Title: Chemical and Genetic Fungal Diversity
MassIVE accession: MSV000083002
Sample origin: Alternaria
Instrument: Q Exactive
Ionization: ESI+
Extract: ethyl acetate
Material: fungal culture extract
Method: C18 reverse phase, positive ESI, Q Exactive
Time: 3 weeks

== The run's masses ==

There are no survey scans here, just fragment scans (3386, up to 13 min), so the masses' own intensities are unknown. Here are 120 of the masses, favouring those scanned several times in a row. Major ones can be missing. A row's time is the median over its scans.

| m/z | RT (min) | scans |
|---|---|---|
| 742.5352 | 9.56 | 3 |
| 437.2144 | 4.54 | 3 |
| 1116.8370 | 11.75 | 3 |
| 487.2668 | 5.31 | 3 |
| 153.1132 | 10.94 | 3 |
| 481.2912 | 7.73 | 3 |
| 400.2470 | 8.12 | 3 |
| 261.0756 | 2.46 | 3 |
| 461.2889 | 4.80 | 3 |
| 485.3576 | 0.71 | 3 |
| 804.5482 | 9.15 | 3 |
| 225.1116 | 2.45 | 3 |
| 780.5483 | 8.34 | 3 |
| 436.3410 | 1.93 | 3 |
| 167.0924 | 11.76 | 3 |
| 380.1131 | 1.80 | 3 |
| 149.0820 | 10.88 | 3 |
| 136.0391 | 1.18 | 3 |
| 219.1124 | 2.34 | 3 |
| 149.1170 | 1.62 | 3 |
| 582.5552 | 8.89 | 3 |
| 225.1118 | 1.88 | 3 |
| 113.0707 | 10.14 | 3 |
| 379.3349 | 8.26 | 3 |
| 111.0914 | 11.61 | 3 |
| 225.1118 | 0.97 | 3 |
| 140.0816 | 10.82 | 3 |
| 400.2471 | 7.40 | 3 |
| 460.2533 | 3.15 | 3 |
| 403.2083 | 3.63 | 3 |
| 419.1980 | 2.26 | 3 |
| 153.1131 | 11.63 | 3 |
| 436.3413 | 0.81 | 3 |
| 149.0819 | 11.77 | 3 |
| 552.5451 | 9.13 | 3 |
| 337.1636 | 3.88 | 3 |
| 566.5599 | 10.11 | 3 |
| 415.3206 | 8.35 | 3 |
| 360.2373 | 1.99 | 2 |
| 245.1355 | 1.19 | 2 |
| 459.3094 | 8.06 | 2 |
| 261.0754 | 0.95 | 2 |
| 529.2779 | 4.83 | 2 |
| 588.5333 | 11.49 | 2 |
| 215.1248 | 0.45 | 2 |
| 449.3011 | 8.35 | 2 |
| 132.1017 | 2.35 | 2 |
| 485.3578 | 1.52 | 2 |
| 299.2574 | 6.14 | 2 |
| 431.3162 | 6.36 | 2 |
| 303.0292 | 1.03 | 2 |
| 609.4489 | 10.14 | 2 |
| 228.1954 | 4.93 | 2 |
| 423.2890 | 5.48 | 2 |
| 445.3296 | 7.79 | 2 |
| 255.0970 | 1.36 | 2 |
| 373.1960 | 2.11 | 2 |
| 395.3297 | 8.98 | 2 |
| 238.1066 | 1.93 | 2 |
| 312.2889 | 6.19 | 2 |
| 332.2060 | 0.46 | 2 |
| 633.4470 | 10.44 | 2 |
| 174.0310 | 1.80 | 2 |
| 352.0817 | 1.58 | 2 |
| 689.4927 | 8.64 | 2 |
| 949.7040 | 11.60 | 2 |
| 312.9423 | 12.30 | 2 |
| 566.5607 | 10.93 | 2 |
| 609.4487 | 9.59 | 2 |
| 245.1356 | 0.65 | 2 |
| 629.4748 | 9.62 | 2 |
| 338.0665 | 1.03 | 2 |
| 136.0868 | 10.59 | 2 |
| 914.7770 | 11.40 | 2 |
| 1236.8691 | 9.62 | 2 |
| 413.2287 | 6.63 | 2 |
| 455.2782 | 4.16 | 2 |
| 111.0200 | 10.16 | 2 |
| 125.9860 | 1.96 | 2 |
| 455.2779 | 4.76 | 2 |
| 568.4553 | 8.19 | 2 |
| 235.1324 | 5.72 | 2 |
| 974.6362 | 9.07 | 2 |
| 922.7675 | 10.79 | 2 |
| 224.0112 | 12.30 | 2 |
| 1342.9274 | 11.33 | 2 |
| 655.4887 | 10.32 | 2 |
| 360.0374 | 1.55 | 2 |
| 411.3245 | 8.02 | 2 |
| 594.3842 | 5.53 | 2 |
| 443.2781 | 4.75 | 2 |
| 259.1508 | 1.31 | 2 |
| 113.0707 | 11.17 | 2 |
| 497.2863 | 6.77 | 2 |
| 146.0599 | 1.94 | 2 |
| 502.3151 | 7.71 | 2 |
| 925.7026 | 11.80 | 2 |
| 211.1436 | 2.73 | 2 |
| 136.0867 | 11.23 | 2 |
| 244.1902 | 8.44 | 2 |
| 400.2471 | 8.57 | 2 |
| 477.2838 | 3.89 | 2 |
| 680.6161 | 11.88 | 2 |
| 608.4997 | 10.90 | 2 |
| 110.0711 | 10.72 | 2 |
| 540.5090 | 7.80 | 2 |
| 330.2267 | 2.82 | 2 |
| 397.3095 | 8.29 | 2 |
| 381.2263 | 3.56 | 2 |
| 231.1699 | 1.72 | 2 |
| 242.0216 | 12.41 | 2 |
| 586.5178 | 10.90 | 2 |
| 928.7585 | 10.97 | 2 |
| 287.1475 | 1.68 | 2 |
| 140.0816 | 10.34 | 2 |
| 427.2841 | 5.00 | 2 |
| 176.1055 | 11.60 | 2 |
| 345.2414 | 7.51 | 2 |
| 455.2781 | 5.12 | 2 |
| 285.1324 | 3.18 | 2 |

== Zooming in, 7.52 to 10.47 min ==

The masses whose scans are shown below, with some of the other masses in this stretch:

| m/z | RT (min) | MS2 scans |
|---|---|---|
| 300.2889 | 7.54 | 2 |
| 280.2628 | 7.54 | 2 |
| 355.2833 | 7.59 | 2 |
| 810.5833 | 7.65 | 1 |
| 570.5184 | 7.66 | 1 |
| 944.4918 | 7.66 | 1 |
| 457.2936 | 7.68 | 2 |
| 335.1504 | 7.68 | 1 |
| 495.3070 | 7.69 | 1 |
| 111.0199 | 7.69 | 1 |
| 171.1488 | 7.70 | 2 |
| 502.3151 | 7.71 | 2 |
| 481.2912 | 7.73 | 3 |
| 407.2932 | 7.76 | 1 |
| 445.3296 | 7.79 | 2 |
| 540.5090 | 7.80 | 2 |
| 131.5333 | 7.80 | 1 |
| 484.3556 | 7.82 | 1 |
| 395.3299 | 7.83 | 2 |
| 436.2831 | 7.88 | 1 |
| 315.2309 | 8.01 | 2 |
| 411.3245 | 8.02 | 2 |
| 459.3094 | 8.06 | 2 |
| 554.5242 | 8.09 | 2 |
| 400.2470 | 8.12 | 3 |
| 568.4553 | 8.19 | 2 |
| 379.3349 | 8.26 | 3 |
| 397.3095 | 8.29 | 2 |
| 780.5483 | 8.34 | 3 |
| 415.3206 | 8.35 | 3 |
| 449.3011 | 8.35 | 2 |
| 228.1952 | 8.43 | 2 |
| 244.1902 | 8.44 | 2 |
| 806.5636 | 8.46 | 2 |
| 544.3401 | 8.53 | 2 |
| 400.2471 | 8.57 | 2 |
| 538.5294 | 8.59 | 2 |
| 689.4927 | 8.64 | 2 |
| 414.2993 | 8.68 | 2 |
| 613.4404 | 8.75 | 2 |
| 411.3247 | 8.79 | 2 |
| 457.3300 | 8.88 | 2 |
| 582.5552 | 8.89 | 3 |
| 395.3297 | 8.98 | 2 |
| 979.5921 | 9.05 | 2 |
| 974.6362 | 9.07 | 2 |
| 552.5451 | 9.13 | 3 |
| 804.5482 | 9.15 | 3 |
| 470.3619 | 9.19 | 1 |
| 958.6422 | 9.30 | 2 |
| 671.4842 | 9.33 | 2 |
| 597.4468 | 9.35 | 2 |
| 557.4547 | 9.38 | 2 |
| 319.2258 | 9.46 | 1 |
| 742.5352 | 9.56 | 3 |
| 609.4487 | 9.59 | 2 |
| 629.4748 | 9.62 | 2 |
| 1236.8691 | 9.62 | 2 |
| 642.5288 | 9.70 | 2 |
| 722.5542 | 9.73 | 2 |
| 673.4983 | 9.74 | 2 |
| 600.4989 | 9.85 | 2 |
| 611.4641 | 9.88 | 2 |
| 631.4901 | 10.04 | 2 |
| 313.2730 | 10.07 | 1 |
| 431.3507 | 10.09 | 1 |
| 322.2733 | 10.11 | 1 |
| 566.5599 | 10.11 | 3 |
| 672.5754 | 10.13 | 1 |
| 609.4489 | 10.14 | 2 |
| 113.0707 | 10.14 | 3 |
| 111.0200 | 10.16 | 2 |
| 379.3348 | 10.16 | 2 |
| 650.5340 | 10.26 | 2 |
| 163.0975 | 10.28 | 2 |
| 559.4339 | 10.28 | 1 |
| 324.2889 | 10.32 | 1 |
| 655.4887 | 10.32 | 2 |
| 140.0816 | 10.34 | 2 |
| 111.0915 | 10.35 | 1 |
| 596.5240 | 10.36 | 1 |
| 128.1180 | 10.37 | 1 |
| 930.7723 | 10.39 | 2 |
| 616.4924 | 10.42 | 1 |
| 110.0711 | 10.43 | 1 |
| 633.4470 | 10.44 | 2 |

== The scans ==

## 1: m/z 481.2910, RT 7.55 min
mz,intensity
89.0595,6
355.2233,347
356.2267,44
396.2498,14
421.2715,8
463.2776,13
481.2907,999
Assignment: Likely formula C28H42O5 ([M+Na]+, ion C28H42NaO5+). Confidence 0.84.
Annotated peaks: 355.2233 C21H32NaO3+; 481.2907 C28H42NaO5+ precursor

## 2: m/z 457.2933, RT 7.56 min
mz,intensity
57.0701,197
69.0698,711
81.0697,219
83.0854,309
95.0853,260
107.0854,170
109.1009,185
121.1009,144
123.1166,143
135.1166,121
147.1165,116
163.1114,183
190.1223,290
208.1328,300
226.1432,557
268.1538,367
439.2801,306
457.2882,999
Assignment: By mass alone: 163.1114 C11H15O+, 147.1165 C11H15+, 135.1166 C10H15+, 109.1009 C8H13+, 107.0854 C8H11+, 95.0853 C7H11+, 83.0854 C6H11+, 81.0697 C6H9+, 69.0698 C5H9+, 57.0701 C4H9+. No confident formula. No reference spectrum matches.

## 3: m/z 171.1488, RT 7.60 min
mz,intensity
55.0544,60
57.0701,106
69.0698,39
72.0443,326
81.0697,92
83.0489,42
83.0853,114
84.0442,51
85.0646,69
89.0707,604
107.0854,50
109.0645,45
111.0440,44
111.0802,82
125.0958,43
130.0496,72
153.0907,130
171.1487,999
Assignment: Likely formula C9H18N2O ([M+H]+, ion C9H19N2O+). A better scan would help confirm this. Confidence 0.88.
Candidates for C9H18N2O [M+H]+, with the chance of each: 3-Cyclohexyl-1,1-dimethylurea, CN(C)C(=O)NC1CCCCC1 29%; not listed 71%
Annotated peaks: 55.0544 C4H7+; 57.0701 C4H9+; 69.0698 C5H9+; 72.0443 C3H6NO+ (loss of C6H13N); 81.0697 C6H9+ (loss of C3H10N2O); 83.0489 C5H7O+ (loss of C4H12N2); 83.0853 C6H11+ (loss of C3H8N2O); 84.0442 C4H6NO+ (loss of C5H13N); 85.0646 C5H9O+ (loss of C4H10N2); 89.0707 C3H9N2O+ (loss of C6H10); 107.0854 C8H11+; 111.0802 C7H11O+ (loss of C2H8N2); 125.0958 C8H13O+ (loss of CH6N2); 171.1487 C9H19N2O+ precursor

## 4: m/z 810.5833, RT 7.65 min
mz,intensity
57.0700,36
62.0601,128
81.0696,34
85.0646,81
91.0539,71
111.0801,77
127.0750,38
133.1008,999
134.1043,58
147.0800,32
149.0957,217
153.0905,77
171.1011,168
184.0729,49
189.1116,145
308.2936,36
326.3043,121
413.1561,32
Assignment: By mass alone: 171.1011 C9H15O3+, 149.0957 C10H13O+, 111.0801 C7H11O+, 91.0539 C7H7+, 85.0646 C5H9O+, 62.0601 C2H8NO+. No confident formula. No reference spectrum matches.

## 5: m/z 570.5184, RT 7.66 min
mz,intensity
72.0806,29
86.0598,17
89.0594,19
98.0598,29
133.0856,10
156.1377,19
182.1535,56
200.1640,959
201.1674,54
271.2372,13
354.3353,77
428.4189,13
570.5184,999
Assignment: Ranked ion formulas (unconfirmed): C33H68N3O4+, score 0.21. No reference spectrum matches.

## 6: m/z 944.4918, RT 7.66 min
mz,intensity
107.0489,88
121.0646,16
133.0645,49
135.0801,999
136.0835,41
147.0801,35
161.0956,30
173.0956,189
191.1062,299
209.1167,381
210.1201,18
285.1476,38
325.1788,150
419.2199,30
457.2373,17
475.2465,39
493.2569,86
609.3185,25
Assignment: Likely formula C57H66O11 ([M+NH4]+, ion C57H70NO11+). Confidence 0.85.
Candidates for C57H66O11 [M+NH4]+, with the chance of each: CC(C)(c1ccc(OCC(O)CO)cc1)c1ccc(OCC(O)COc2ccc(C(C)(C)c3ccc(OCC(O)COc4ccc(C(C)(C)c5ccc(OCC6CO6)cc5)cc4)cc3)cc2)cc1 (in silico) 16%; not listed 84%
Annotated peaks: 107.0489 C7H7O+; 133.0645 C9H9O+; 135.0801 C9H11O+; 173.0956 C12H13O+; 191.1062 C12H15O2+; 209.1167 C12H17O3+; 325.1788 C21H25O3+; 493.2569 C30H37O6+

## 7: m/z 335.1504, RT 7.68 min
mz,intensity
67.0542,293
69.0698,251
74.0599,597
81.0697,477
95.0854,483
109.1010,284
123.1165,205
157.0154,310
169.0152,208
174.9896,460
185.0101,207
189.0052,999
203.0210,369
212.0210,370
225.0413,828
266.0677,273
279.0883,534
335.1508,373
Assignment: Mass differences fit C4H8 to 279.0883. By mass alone: 109.1010 C8H13+, 95.0854 C7H11+, 81.0697 C6H9+, 74.0599 C3H8NO+, 69.0698 C5H9+, 67.0542 C5H7+. No confident formula. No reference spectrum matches.

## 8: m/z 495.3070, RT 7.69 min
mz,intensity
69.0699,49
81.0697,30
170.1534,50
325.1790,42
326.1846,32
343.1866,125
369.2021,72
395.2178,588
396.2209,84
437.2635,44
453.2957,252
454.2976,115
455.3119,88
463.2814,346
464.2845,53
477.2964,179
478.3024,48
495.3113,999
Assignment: Mass differences fit H2O to 477.2964, CH4O to 463.2814, C2H2O to 453.2957. By mass alone: 170.1534 C10H20NO+, 81.0697 C6H9+, 69.0699 C5H9+. Ranked ion formulas (unconfirmed): C29H44NaO5+, score 0.17. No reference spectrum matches.

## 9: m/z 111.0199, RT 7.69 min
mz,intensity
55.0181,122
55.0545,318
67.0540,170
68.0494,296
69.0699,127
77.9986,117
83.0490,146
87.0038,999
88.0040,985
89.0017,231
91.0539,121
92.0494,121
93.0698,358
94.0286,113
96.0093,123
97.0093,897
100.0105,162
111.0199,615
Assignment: By mass alone: 55.0181 C3H3O+. No confident formula. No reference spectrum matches.

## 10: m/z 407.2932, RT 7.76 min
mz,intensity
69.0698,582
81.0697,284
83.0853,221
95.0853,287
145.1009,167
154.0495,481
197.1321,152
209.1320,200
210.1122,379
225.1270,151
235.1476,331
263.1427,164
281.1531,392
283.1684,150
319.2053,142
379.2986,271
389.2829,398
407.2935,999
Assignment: Ion formula probably C28H39O2+. Another ion of the same compound would help confirm this. Confidence 0.80.
Annotated peaks: 69.0698 C5H9+; 81.0697 C6H9+; 83.0853 C6H11+; 95.0853 C7H11+; 145.1009 C11H13+; 197.1321 C15H17+; 209.1320 C16H17+; 225.1270 C16H17O+; 235.1476 C18H19+; 263.1427 C19H19O+; 281.1531 C19H21O2+; 283.1684 C19H23O2+; 319.2053 C23H27O+ (loss of C5H12O); 379.2986 C27H39O+ (loss of CO); 389.2829 C28H37O+ (loss of H2O); 407.2935 C28H39O2+ precursor

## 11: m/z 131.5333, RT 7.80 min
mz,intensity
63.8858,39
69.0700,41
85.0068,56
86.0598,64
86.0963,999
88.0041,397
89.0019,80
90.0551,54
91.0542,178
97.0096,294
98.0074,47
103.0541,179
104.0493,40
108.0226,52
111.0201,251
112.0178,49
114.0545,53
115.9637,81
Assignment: No confident formula. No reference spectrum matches.

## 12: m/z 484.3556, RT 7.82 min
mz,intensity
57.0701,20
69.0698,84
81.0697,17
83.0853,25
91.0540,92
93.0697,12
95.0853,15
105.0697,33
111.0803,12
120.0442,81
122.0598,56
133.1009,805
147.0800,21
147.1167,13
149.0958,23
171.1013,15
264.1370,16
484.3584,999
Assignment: Ion formula probably C25H47N4O5+. What was isolated is the M+1 isotope of that ion. Confidence 0.51.

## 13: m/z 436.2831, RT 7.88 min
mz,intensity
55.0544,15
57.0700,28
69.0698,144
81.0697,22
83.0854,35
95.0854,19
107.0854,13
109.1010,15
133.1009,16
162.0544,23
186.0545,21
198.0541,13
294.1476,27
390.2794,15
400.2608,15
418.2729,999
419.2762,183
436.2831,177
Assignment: Ion formula probably C28H38NO3+. Confidence 0.58.
Annotated peaks: 69.0698 C5H9+; 418.2729 C28H36NO2+ (loss of H2O); 436.2831 C28H38NO3+ precursor

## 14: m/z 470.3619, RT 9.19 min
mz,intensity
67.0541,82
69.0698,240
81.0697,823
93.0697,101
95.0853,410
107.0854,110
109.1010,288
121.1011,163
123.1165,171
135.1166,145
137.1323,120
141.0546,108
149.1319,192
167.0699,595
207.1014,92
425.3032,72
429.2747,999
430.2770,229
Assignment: Ion formula C30H48NO3+; adduct and structure open. Confidence 1.00.
Annotated peaks: 67.0541 C5H7+; 69.0698 C5H9+; 81.0697 C6H9+; 93.0697 C7H9+; 95.0853 C7H11+; 107.0854 C8H11+; 109.1010 C8H13+; 135.1166 C10H15+; 137.1323 C10H17+; 141.0546 C7H9O3+; 149.1319 C11H17+; 167.0699 C9H11O3+; 207.1014 C12H15O3+; 425.3032 C28H41O3+ (loss of C2H7N)

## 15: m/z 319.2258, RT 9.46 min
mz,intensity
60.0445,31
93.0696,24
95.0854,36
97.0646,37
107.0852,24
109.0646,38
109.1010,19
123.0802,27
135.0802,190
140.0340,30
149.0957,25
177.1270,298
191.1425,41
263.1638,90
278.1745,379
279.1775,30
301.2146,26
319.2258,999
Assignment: Likely formula C20H30O3 ([M+H]+, ion C20H31O3+). Confidence 0.74.
Annotated peaks: 93.0696 C7H9+; 95.0854 C7H11+; 97.0646 C6H9O+; 107.0852 C8H11+; 109.0646 C7H9O+; 109.1010 C8H13+; 123.0802 C8H11O+; 135.0802 C9H11O+; 149.0957 C10H13O+; 177.1270 C12H17O+; 191.1425 C13H19O+; 263.1638 C16H23O3+ (loss of C4H8); 301.2146 C20H29O2+ (loss of H2O); 319.2258 C20H31O3+ precursor

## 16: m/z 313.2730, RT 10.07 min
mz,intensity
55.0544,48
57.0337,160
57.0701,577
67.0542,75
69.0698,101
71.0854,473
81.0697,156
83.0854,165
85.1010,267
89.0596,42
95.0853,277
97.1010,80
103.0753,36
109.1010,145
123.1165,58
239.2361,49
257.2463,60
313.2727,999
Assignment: Ion formula C19H37O3+; adduct and structure open. Confidence 1.00.
Annotated peaks: 55.0544 C4H7+; 57.0337 C3H5O+; 57.0701 C4H9+; 67.0542 C5H7+; 69.0698 C5H9+; 71.0854 C5H11+; 81.0697 C6H9+; 83.0854 C6H11+; 85.1010 C6H13+; 95.0853 C7H11+; 97.1010 C7H13+; 103.0753 C5H11O2+; 109.1010 C8H13+; 239.2361 C16H31O+ (loss of C3H6O2); 257.2463 C16H33O2+ (loss of C3H4O); 313.2727 C19H37O3+ precursor

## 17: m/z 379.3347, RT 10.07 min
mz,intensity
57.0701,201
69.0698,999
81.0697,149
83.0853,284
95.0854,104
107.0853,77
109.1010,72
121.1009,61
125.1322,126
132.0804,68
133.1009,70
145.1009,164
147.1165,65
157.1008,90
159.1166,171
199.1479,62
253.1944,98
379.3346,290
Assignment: Ion formula C28H43+; adduct and structure open. Confidence 1.00. Likely class: Steroids and steroid derivatives.
Candidates, with the chance of each: Ergosterol, CC(C)C(C)C=CC(C)C1CCC2C3=CC=C4CC(O)CCC4(C)C3CCC21C as [M+H-H2O]+ 26%; CC(C)C(C)C=CC(C)C1CCC2C3C(O)C=C4CC(O)CCC4(C)C3CCC12C as [M+H-2H2O]+ 8%; CC1=C(C=CC2=CCCC3(C)C2CCC3C(C)C=CC(C)C(C)C)CC(O)CC1 as [M+H-H2O]+ 4%; ergosta-7,22-diene-3beta,6beta-diol, CC(C)C(C)C=CC(C)C1CCC2C3=CC(O)C4CC(O)CCC4(C)C3CCC21C as [M+H-2H2O]+ 3%; not listed 59%
Annotated peaks: 57.0701 C4H9+; 69.0698 C5H9+; 81.0697 C6H9+; 83.0853 C6H11+; 95.0854 C7H11+; 107.0853 C8H11+; 109.1010 C8H13+; 125.1322 C9H17+; 145.1009 C11H13+; 147.1165 C11H15+; 157.1008 C12H13+; 159.1166 C12H15+; 199.1479 C15H19+; 253.1944 C19H25+; 379.3346 C28H43+ precursor

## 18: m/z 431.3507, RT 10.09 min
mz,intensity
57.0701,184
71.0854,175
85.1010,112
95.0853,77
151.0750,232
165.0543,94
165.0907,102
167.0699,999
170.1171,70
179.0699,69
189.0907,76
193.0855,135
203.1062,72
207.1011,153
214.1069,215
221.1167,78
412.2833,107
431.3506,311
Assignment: Ion formula C28H47O3+; adduct and structure open. Confidence 0.99.
Annotated peaks: 57.0701 C4H9+; 71.0854 C5H11+; 85.1010 C6H13+; 95.0853 C7H11+; 151.0750 C9H11O2+; 165.0543 C9H9O3+; 165.0907 C10H13O2+; 167.0699 C9H11O3+; 179.0699 C10H11O3+; 189.0907 C12H13O2+; 193.0855 C11H13O3+; 203.1062 C13H15O2+; 207.1011 C12H15O3+; 221.1167 C13H17O3+; 431.3506 C28H47O3+ precursor

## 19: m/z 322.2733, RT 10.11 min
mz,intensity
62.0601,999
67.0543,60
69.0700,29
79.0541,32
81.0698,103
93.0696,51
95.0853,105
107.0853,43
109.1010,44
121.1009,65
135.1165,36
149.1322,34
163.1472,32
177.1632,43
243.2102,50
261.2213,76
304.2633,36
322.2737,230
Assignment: Ion formula C20H36NO2+; adduct and structure open. Confidence 1.00.
Annotated peaks: 62.0601 C2H8NO+; 67.0543 C5H7+; 81.0698 C6H9+; 93.0696 C7H9+; 95.0853 C7H11+; 107.0853 C8H11+; 109.1010 C8H13+; 177.1632 C13H21+; 243.2102 C18H27+; 261.2213 C18H29O+ (loss of C2H7NO); 322.2737 C20H36NO2+ precursor

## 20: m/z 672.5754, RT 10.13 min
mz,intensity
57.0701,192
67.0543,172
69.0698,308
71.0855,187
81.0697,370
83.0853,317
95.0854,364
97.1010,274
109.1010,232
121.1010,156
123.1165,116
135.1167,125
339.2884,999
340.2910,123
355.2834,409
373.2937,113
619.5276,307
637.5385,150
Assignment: Ion formula C39H78NO7+; adduct and structure open. Confidence 0.99.
Annotated peaks: 57.0701 C4H9+; 67.0543 C5H7+; 69.0698 C5H9+; 71.0855 C5H11+; 81.0697 C6H9+; 83.0853 C6H11+; 95.0854 C7H11+; 97.1010 C7H13+; 109.1010 C8H13+; 135.1167 C10H15+; 339.2884 C21H39O3+; 355.2834 C21H39O4+; 373.2937 C21H41O5+; 619.5276 C39H71O5+ (loss of 2 H2O + NH3); 637.5385 C39H73O6+ (loss of H2O + NH3)

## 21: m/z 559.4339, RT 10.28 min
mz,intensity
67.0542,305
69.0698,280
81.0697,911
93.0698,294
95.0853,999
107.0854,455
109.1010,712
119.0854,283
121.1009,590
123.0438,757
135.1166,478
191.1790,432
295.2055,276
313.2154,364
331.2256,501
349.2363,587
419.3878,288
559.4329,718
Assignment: Ion formula C35H59O5+; adduct and structure open. Confidence 0.99.
Annotated peaks: 67.0542 C5H7+; 69.0698 C5H9+; 81.0697 C6H9+; 93.0698 C7H9+; 95.0853 C7H11+; 107.0854 C8H11+; 109.1010 C8H13+; 119.0854 C9H11+; 123.0438 C7H7O2+; 135.1166 C10H15+; 191.1790 C14H23+; 295.2055 C21H27O+; 313.2154 C21H29O2+; 331.2256 C21H31O3+; 349.2363 C21H33O4+; 419.3878 C28H51O2+; 559.4329 C35H59O5+ precursor

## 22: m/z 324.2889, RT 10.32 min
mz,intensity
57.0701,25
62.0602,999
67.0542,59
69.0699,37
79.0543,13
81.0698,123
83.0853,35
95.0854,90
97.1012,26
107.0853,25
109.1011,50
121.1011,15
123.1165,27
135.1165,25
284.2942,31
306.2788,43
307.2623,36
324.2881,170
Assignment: Ion formula C20H38NO2+; adduct and structure open. Confidence 1.00.
Annotated peaks: 62.0602 C2H8NO+; 67.0542 C5H7+; 81.0698 C6H9+; 95.0854 C7H11+; 109.1011 C8H13+; 306.2788 C20H36NO+ (loss of H2O); 324.2881 C20H38NO2+ precursor

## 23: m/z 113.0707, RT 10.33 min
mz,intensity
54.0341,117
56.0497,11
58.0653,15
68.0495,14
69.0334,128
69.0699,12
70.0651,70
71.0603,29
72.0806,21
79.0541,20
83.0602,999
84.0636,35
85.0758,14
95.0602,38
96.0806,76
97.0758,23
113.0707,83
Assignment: Ion formula C5H9N2O+; adduct and structure open. Confidence 1.00.
Annotated peaks: 54.0341 C3H4N+ (loss of C2H5NO); 69.0334 C4H5O+ (loss of CH4N2); 70.0651 C4H8N+ (loss of HNCO); 83.0602 C4H7N2+ (loss of CH2O); 113.0707 C5H9N2O+ precursor

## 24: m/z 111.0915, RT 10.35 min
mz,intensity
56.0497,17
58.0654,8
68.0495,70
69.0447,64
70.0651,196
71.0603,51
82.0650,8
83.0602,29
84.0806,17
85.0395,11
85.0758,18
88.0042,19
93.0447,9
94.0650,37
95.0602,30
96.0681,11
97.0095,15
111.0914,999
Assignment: Ion formula C6H11N2+; adduct and structure open. Confidence 1.00.
Annotated peaks: 56.0497 C3H6N+ (loss of C3H5N); 58.0654 C3H8N+ (loss of C3H3N); 68.0495 C4H6N+ (loss of C2H5N); 69.0447 C3H5N2+ (loss of C3H6); 70.0651 C4H8N+ (loss of C2H3N); 71.0603 C3H7N2+ (loss of C3H4); 83.0602 C4H7N2+ (loss of C2H4); 84.0806 C5H10N+ (loss of HCN); 85.0758 C4H9N2+ (loss of C2H2); 94.0650 C6H8N+ (loss of NH3); 95.0602 C5H7N2+ (loss of CH4); 111.0914 C6H11N2+ precursor

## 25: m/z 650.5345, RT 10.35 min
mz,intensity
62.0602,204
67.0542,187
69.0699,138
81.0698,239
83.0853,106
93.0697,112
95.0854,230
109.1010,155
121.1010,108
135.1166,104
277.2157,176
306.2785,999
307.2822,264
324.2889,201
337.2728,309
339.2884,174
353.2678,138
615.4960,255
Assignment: Ion formula C39H72NO6+; adduct and structure open. Confidence 0.99.
Annotated peaks: 67.0542 C5H7+; 69.0699 C5H9+; 81.0698 C6H9+; 83.0853 C6H11+; 93.0697 C7H9+; 95.0854 C7H11+; 109.1010 C8H13+; 135.1166 C10H15+; 277.2157 C18H29O2+; 306.2785 C20H36NO+; 324.2889 C20H38NO2+; 337.2728 C21H37O3+; 339.2884 C21H39O3+; 353.2678 C21H37O4+; 615.4960 C39H67O5+ (loss of H2O + NH3)

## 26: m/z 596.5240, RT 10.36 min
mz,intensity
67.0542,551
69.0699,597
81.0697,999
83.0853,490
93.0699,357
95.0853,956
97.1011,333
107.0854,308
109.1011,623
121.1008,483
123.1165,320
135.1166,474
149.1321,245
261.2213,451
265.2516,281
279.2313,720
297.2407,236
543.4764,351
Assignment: Likely formula C36H66O5 ([M+NH4]+, ion C36H70NO5+). Confidence 0.98.
Annotated peaks: 67.0542 C5H7+; 69.0699 C5H9+; 81.0697 C6H9+; 83.0853 C6H11+; 93.0699 C7H9+; 95.0853 C7H11+; 97.1011 C7H13+; 107.0854 C8H11+; 109.1011 C8H13+; 135.1166 C10H15+; 149.1321 C11H17+; 261.2213 C18H29O+; 265.2516 C18H33O+; 279.2313 C18H31O2+; 543.4764 C36H63O3+ (loss of 2 H2O + NH3)

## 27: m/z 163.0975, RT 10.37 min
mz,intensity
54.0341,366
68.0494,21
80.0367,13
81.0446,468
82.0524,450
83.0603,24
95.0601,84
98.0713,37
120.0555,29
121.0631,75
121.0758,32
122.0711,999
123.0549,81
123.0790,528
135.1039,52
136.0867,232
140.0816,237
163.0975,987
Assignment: Ion formula C8H11N4+; adduct and structure open. Confidence 1.00.
Annotated peaks: 54.0341 C3H4N+; 81.0446 C4H5N2+ (loss of C4H6N2); 95.0601 C5H7N2+ (loss of C3H4N2); 122.0711 C6H8N3+ (loss of C2H3N); 123.0790 C6H9N3+•; 136.0867 C7H10N3+ (loss of HCN); 163.0975 C8H11N4+ precursor

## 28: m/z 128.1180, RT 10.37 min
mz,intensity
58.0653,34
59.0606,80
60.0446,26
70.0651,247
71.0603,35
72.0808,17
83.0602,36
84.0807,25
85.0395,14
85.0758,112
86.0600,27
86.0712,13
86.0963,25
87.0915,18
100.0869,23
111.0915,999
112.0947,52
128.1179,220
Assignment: Ion formula C6H14N3+; adduct and structure open. Confidence 1.00.
Candidates for C6H13N3 [M+H]+, with the chance of each: 2-(2-methyl-4,5-dihydroimidazol-1-yl)ethanamine, CC1=NCCN1CCN 10%; not listed 90%
Annotated peaks: 59.0606 C2H7N2+ (loss of C4H7N); 70.0651 C4H8N+ (loss of C2H6N2); 85.0758 C4H9N2+ (loss of C2H5N); 111.0915 C6H11N2+ (loss of NH3); 128.1179 C6H14N3+ precursor

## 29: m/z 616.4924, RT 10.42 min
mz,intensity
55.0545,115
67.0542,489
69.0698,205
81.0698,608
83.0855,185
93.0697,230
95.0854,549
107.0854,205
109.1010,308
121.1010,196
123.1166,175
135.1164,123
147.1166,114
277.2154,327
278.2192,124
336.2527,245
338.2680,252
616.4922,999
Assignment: Ion formula probably C38H66NO5+. Confidence 0.81.
Annotated peaks: 55.0545 C4H7+; 67.0542 C5H7+; 69.0698 C5H9+; 81.0698 C6H9+; 83.0855 C6H11+; 93.0697 C7H9+; 95.0854 C7H11+; 107.0854 C8H11+; 109.1010 C8H13+; 135.1164 C10H15+; 147.1166 C11H15+; 277.2154 C18H29O2+; 336.2527 C20H34NO3+; 338.2680 C20H36NO3+; 616.4922 C38H66NO5+ precursor

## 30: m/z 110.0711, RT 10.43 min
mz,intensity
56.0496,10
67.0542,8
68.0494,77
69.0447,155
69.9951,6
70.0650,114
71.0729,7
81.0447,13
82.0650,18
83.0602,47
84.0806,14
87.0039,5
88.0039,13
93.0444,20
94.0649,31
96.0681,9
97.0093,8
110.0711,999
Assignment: Ion formula C5H8N3+; adduct and structure open. Confidence 1.00.
Annotated peaks: 56.0496 C3H6N+ (loss of C2H2N2); 68.0494 C4H6N+ (loss of CH2N2); 69.0447 C3H5N2+ (loss of C2H3N); 70.0650 C4H8N+ (loss of CN2); 81.0447 C4H5N2+ (loss of CH3N); 83.0602 C4H7N2+ (loss of HCN); 93.0444 C5H5N2+ (loss of NH3); 110.0711 C5H8N3+ precursor

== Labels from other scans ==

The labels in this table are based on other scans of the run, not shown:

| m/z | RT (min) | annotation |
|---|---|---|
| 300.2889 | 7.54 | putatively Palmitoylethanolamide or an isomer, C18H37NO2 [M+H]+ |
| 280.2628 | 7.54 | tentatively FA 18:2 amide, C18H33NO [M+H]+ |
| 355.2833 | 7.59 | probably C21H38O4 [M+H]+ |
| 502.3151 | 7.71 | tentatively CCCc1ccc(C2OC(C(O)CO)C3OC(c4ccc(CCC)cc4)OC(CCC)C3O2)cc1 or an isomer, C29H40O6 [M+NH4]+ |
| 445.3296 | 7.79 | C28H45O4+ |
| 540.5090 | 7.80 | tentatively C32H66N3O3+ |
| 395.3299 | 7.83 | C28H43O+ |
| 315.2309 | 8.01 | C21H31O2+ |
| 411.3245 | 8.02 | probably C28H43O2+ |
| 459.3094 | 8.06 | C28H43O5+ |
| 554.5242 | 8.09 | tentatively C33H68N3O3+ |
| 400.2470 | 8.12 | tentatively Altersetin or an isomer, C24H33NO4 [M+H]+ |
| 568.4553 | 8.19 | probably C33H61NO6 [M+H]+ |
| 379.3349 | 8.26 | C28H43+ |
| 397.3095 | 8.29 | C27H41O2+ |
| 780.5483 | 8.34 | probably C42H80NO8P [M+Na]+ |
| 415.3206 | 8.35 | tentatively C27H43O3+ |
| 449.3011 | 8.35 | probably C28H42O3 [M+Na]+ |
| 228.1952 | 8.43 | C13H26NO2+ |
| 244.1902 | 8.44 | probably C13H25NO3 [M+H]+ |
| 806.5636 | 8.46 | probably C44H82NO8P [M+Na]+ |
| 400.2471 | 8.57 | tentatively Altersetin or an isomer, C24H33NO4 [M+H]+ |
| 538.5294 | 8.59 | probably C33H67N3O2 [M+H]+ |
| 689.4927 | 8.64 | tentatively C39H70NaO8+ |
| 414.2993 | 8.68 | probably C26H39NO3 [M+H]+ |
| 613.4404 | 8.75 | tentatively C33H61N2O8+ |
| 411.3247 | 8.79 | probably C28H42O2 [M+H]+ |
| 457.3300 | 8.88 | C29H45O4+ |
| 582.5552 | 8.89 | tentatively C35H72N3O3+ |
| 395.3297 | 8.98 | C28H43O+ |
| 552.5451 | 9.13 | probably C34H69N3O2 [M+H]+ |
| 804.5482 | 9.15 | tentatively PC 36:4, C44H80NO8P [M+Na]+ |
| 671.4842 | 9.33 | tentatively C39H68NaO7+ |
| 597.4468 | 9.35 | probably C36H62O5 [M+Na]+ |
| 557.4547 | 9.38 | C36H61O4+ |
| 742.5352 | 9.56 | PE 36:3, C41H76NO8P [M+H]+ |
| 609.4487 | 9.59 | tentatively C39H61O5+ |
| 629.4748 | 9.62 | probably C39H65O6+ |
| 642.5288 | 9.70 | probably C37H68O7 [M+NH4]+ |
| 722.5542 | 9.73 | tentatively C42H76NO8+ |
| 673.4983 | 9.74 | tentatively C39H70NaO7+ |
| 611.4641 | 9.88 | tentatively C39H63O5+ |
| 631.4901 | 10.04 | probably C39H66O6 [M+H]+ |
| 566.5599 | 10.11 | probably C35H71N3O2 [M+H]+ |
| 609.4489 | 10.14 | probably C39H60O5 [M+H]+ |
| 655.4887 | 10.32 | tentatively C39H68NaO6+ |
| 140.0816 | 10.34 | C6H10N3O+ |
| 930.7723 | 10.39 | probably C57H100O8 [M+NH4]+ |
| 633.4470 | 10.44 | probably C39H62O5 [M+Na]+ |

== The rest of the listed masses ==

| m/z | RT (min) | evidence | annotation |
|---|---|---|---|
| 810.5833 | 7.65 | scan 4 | no label |
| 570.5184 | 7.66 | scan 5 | no label |
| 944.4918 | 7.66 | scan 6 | probably C57H66O11 [M+NH4]+ |
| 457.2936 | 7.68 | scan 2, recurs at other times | no label (perhaps background, or a peak's tail) |
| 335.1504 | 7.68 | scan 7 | no label |
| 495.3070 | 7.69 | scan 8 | no label |
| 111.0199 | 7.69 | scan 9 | no label |
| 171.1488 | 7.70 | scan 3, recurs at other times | probably C9H18N2O [M+H]+ (perhaps background, or a peak's tail) |
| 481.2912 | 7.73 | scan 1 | probably C28H42O5 [M+Na]+ |
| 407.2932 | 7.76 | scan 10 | tentatively C28H39O2+ |
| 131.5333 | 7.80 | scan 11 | no label |
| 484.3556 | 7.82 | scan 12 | perhaps an isotope peak of C25H47N4O5+ |
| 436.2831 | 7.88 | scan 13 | tentatively C28H38NO3+ |
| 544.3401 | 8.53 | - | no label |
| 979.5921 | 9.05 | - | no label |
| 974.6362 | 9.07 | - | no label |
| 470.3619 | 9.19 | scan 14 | C30H48NO3+ |
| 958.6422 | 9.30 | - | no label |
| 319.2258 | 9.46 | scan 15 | probably C20H30O3 [M+H]+ |
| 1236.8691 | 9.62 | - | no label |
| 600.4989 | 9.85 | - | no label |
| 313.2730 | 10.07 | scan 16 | C19H37O3+ |
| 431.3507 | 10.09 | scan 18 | C28H47O3+ |
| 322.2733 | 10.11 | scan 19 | C20H36NO2+ |
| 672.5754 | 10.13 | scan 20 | C39H78NO7+ |
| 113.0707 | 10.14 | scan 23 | C5H9N2O+ |
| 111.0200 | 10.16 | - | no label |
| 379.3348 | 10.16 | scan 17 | C28H43+ |
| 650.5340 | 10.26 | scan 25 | C39H72NO6+ |
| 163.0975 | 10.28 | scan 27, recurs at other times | C8H11N4+ (perhaps background, or a peak's tail) |
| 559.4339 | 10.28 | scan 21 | C35H59O5+ |
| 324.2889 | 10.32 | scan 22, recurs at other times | C20H38NO2+ (perhaps background, or a peak's tail) |
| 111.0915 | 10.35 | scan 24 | C6H11N2+ |
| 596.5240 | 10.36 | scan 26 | probably C36H66O5 [M+NH4]+ |
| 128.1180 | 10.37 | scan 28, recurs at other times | C6H14N3+ (perhaps background, or a peak's tail) |
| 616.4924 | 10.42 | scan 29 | tentatively C38H66NO5+ |
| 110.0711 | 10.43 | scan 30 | C5H8N3+ |